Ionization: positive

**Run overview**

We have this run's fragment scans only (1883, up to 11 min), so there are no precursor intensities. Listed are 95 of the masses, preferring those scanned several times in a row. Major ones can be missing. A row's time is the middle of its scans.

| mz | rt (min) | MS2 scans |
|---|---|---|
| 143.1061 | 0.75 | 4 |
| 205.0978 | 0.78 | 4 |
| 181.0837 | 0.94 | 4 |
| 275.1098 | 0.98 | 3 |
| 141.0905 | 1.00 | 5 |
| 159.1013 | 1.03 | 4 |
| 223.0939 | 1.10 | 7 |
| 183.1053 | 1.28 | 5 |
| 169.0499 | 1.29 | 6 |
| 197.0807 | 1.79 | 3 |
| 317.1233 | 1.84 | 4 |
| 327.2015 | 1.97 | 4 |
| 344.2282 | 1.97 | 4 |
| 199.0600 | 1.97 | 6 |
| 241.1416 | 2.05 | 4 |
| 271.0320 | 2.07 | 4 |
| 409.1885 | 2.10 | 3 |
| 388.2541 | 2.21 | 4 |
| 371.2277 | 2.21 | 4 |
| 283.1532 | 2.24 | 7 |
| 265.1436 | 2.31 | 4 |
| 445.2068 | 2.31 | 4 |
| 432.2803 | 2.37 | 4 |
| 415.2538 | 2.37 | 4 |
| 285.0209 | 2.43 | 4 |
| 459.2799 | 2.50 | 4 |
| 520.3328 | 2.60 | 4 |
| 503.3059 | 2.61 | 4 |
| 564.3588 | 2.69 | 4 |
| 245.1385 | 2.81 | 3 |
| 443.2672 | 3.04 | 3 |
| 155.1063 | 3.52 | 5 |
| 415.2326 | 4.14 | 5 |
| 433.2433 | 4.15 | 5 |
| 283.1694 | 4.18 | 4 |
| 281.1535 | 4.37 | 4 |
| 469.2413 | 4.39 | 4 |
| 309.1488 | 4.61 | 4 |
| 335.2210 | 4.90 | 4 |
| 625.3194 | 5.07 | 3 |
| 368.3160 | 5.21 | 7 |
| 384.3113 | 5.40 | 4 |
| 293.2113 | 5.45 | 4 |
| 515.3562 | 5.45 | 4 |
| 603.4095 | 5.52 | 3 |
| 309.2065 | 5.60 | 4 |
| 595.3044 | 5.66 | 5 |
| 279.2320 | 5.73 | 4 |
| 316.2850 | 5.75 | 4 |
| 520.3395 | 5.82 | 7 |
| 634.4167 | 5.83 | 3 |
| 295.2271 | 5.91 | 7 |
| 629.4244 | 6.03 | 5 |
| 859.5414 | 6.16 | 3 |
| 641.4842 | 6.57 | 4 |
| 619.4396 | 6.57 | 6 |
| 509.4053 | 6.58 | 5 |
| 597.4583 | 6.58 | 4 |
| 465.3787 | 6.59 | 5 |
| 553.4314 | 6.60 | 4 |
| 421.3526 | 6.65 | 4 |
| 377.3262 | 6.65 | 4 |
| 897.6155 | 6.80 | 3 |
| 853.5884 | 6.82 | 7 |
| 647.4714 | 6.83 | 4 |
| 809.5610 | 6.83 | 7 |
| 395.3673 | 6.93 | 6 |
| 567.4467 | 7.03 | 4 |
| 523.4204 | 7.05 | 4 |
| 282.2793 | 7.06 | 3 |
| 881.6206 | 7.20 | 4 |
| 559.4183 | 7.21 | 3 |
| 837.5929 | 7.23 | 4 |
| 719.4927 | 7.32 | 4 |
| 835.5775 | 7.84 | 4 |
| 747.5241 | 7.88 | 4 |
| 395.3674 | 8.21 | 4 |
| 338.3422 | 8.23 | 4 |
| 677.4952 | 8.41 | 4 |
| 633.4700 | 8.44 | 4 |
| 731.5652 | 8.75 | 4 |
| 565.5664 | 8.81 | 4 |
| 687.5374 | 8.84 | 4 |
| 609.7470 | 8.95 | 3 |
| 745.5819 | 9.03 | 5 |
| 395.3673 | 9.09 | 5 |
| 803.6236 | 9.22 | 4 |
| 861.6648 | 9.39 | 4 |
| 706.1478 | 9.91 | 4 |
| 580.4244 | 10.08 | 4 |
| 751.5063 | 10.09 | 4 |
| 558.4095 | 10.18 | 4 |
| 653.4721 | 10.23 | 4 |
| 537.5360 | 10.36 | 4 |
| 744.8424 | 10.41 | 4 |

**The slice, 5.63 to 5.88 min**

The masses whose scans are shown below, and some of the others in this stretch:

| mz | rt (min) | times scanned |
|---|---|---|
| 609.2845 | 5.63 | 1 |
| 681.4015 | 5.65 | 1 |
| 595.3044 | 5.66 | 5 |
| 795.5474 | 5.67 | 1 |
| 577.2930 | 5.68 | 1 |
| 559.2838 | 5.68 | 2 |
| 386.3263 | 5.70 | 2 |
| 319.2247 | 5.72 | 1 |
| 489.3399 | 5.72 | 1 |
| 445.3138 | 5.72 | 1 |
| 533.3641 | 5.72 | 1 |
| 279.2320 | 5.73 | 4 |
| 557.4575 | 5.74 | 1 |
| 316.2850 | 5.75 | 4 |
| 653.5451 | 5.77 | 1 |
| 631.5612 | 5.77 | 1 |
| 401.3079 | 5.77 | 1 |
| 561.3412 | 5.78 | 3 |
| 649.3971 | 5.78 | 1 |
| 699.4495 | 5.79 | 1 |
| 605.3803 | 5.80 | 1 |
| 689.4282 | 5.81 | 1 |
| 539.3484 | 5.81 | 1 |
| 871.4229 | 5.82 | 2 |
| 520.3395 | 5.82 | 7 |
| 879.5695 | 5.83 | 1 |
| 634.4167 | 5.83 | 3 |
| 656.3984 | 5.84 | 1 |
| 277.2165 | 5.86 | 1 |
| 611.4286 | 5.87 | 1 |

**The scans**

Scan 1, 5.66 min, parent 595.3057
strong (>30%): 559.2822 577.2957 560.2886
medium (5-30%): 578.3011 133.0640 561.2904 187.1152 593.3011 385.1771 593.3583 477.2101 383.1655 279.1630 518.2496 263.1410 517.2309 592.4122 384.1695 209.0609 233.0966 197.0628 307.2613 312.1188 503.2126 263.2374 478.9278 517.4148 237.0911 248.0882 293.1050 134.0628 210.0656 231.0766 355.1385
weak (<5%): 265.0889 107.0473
Losses from the precursor: 2 H2O to 559.2822. Ion C38H43O6+, likely [M+H]+ of C38H42O6; structure open. This scan alone may not settle the call.

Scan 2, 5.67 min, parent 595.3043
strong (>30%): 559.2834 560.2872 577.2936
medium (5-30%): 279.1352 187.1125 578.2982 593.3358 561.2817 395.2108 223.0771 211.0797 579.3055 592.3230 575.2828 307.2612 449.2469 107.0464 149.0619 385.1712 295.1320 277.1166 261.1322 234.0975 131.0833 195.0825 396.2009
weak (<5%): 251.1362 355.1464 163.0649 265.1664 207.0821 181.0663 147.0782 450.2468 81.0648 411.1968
Fragments: 577.2936 C38H41O5+, 559.2834 C38H39O4+, 449.2469 C32H33O2+, 295.1320 C19H19O3+. Ion C38H43O6+, likely [M+H]+ of C38H42O6; structure open.

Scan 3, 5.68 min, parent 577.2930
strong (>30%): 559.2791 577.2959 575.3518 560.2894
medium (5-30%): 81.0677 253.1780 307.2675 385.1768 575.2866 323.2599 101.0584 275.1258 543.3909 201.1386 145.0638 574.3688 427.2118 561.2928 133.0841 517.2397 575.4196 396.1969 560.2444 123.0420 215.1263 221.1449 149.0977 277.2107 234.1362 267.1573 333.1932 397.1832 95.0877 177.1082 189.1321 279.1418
Appears at about the same time as scan 1, and the two masses fit one molecule, C38H42O6, as [M+H]+ there and [M+H-H2O]+ here. That would make the ion C38H41O5+.

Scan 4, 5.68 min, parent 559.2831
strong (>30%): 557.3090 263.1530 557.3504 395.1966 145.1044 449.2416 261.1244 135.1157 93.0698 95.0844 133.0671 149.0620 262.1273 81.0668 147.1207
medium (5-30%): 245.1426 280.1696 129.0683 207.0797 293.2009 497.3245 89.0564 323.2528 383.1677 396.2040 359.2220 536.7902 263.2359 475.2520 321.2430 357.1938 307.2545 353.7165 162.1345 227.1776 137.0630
Fragments with one fitting formula: 135.1157 C10H15+, 93.0698 C7H9+. No formula scored well. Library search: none.

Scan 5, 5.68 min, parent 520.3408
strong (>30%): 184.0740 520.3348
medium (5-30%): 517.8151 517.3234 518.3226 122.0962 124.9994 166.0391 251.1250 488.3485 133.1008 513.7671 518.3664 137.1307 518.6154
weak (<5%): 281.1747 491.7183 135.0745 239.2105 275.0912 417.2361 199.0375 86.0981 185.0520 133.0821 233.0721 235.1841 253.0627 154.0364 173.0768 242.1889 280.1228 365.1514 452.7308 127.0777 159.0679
Peaks explained: 133.1008 C10H13+, 124.9994 C2H6O4P+, 122.0962 C8H12N+. A weak lead: LPC 18:2, C26H50NO7P, [M+H]+.

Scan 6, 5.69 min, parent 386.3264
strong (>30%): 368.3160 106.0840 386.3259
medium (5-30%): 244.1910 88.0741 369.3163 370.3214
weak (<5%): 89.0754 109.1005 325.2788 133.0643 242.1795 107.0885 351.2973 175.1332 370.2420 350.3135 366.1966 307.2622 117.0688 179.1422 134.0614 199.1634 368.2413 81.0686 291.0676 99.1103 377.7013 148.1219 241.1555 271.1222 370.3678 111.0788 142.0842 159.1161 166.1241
Composition C22H44NO4+; not identified further. This scan alone may not settle the call.

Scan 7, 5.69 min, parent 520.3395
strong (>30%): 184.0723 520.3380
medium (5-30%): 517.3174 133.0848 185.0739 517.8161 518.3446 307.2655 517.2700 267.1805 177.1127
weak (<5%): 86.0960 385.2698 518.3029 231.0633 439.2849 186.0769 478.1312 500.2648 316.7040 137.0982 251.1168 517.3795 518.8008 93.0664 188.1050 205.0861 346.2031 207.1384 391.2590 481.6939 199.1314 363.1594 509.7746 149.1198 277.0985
Assigned product ions: 385.2698 C18H42O6P+, 231.0633 C13H11O4+, 184.0723 C5H15NO4P+, 86.0960 C5H12N+. A weak lead: LPC 18:2, C26H50NO7P, [M+H]+.

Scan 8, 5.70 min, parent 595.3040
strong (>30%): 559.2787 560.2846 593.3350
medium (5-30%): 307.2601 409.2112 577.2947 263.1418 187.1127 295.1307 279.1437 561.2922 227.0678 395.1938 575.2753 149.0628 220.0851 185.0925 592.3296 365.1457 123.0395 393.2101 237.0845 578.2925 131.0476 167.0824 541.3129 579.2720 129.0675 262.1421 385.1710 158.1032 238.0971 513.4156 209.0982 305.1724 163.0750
Tentative composition C38H43O6+. This scan alone may not settle the call. Some main peaks are unassigned, so the spectrum may be mixed.

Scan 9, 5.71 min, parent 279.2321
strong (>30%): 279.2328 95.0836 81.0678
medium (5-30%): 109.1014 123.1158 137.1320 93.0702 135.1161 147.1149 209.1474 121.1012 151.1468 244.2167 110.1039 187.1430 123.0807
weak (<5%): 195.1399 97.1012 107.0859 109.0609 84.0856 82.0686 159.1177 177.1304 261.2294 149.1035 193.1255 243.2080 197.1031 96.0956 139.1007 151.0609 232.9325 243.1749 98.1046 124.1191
Fragments with one fitting formula: 137.1320 C10H17+, 135.1161 C10H15+, 123.1158 C9H15+, 121.1012 C9H13+, 97.1012 C7H13+. No formula scored well. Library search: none.

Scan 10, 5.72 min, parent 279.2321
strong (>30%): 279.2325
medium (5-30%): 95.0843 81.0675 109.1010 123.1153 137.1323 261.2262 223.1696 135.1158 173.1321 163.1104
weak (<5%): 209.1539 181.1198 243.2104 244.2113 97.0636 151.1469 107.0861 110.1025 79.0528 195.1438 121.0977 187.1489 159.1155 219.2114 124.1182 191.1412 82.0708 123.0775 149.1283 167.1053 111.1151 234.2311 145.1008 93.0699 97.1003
Losses from the precursor: 2 H2O to 243.2104, C4H8 to 223.1696. Fragments with one fitting formula: 151.1469 C11H19+, 137.1323 C10H17+, 135.1158 C10H15+, 109.1010 C8H13+, 93.0699 C7H9+. No formula scored well. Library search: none.

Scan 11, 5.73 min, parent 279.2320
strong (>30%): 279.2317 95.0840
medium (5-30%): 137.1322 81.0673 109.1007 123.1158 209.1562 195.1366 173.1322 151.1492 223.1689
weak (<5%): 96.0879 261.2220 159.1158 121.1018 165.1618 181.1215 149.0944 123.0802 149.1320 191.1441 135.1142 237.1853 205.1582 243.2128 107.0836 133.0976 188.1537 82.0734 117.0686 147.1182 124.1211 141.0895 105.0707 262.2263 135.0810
Losses from the precursor: C4H8 to 223.1689. Composition C18H31O2+; not identified further. This scan alone may not settle the call.

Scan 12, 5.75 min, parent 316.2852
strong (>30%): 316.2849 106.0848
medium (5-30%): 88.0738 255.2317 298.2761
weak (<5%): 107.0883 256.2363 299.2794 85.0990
Ion C18H38NO3+, likely [M+H]+ of C18H37NO3; structure open. This scan alone may not settle the call.
Structure candidates for C18H37NO3 [M+H]+, most likely first: N,N-bis(2-hydroxyethyl)tetradecanamide, CCCCCCCCCCCCCC(=O)N(CCO)CCO: 0.39; other: 0.61

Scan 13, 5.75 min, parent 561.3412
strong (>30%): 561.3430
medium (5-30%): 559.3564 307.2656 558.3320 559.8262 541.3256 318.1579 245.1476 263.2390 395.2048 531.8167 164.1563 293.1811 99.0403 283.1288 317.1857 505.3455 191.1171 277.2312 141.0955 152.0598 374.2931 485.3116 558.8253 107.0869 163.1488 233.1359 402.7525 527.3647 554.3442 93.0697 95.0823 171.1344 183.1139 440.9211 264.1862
Tentative composition C32H49O8+. This scan alone may not settle the call.

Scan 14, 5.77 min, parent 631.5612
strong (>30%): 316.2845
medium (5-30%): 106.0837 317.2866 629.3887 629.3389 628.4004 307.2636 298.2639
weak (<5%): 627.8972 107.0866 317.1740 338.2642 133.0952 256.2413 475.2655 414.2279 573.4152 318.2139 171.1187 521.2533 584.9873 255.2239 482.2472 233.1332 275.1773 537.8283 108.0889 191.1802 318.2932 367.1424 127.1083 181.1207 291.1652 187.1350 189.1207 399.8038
Elutes with scan 12, and together they fit one molecule, C18H37NO3, as [M+H]+ there and [2M+H]+ here. The ion is then C36H75N2O6+.

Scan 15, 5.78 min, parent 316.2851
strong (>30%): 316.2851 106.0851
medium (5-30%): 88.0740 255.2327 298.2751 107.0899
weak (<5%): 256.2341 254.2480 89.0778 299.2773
Ion C18H38NO3+, likely [M+H]+ of C18H37NO3; structure open. This scan alone may not settle the call.
Structure candidates for C18H37NO3 [M+H]+, most likely first: N,N-bis(2-hydroxyethyl)tetradecanamide, CCCCCCCCCCCCCC(=O)N(CCO)CCO: 0.25; other: 0.75

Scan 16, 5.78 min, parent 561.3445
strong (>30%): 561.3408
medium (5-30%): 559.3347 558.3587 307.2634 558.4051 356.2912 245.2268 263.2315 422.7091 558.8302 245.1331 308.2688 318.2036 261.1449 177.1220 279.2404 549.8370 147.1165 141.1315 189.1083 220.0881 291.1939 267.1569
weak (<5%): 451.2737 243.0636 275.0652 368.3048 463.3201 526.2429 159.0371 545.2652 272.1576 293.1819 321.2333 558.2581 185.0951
Tentative composition C32H49O8+. This scan alone may not settle the call.

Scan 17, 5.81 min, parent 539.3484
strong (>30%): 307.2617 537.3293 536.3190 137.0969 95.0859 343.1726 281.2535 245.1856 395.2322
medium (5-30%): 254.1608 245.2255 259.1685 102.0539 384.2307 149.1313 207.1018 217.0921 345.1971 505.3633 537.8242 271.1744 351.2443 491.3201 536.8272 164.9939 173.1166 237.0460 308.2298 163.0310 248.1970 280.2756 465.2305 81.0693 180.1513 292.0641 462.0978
Fragments with one fitting formula: 173.1166 C9H17O3+, 149.1313 C11H17+, 102.0539 C4H8NO2+, 81.0693 C6H9+. No formula scored well. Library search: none.

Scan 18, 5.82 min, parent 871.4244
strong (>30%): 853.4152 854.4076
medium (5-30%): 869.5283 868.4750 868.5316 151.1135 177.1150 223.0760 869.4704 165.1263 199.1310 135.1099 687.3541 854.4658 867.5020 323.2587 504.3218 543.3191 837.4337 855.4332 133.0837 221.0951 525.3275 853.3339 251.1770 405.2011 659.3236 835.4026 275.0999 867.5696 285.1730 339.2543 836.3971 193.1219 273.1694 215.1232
Losses from the precursor: H2S to 837.4337. Fragments with one fitting formula: 165.1263 C11H17O+. No formula scored well. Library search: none.

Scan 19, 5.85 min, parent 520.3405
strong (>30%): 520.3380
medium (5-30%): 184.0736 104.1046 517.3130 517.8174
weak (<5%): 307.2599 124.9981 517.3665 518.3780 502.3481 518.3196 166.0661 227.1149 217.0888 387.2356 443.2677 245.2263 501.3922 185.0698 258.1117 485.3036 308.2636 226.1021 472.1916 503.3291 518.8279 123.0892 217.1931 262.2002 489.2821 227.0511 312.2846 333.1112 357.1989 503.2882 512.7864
Composition C26H51NO7P+; not identified further.

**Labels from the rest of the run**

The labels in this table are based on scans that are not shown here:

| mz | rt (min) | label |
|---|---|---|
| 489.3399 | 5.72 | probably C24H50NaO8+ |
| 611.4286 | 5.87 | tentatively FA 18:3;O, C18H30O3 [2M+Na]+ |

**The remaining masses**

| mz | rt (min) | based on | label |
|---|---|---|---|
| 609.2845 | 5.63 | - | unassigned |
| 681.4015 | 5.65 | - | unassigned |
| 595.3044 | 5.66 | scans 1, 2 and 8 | probably C38H42O6 [M+H]+ |
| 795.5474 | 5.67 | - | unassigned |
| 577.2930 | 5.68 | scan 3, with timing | probably [M+H-H2O]+ of the molecule that gives 595.3044 (C38H42O6) |
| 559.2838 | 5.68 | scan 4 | unassigned |
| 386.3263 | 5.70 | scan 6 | probably C22H44NO4+ |
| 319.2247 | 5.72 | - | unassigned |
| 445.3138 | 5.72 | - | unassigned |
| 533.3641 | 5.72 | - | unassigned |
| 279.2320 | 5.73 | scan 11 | probably C18H31O2+ |
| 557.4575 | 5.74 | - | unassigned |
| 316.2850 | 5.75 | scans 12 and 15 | probably C18H37NO3 [M+H]+ |
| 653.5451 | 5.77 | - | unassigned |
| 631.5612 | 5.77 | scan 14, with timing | probably [2M+H]+ of the molecule that gives 316.2850 (C18H37NO3) |
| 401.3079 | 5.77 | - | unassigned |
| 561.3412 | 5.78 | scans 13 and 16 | tentatively C32H49O8+ |
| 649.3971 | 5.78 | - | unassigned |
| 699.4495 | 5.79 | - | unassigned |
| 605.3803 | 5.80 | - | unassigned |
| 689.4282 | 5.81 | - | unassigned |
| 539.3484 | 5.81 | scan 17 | unassigned |
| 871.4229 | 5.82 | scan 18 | unassigned |
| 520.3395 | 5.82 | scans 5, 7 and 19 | tentatively LPC 18:2, C26H50NO7P [M+H]+ |
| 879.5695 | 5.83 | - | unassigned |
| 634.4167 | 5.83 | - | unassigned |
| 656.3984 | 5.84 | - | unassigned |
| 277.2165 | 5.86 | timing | probably [M+H-H2O]+ of the molecule that gives 611.4286 (tentatively FA 18:3;O) |

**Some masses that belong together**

- At 5.66 min, 2 masses probably come from one molecule, C38H42O6: 595.3044 [M+H]+ and 577.2930 [M+H-H2O]+.
- At 5.75 min, 2 masses probably come from one molecule, C18H37NO3: 316.2850 [M+H]+ and 631.5612 [2M+H]+.
- At 5.87 min, 2 masses probably come from one molecule, tentatively FA 18:3;O (C18H30O3): 611.4286 [2M+Na]+ and 277.2165 [M+H-H2O]+.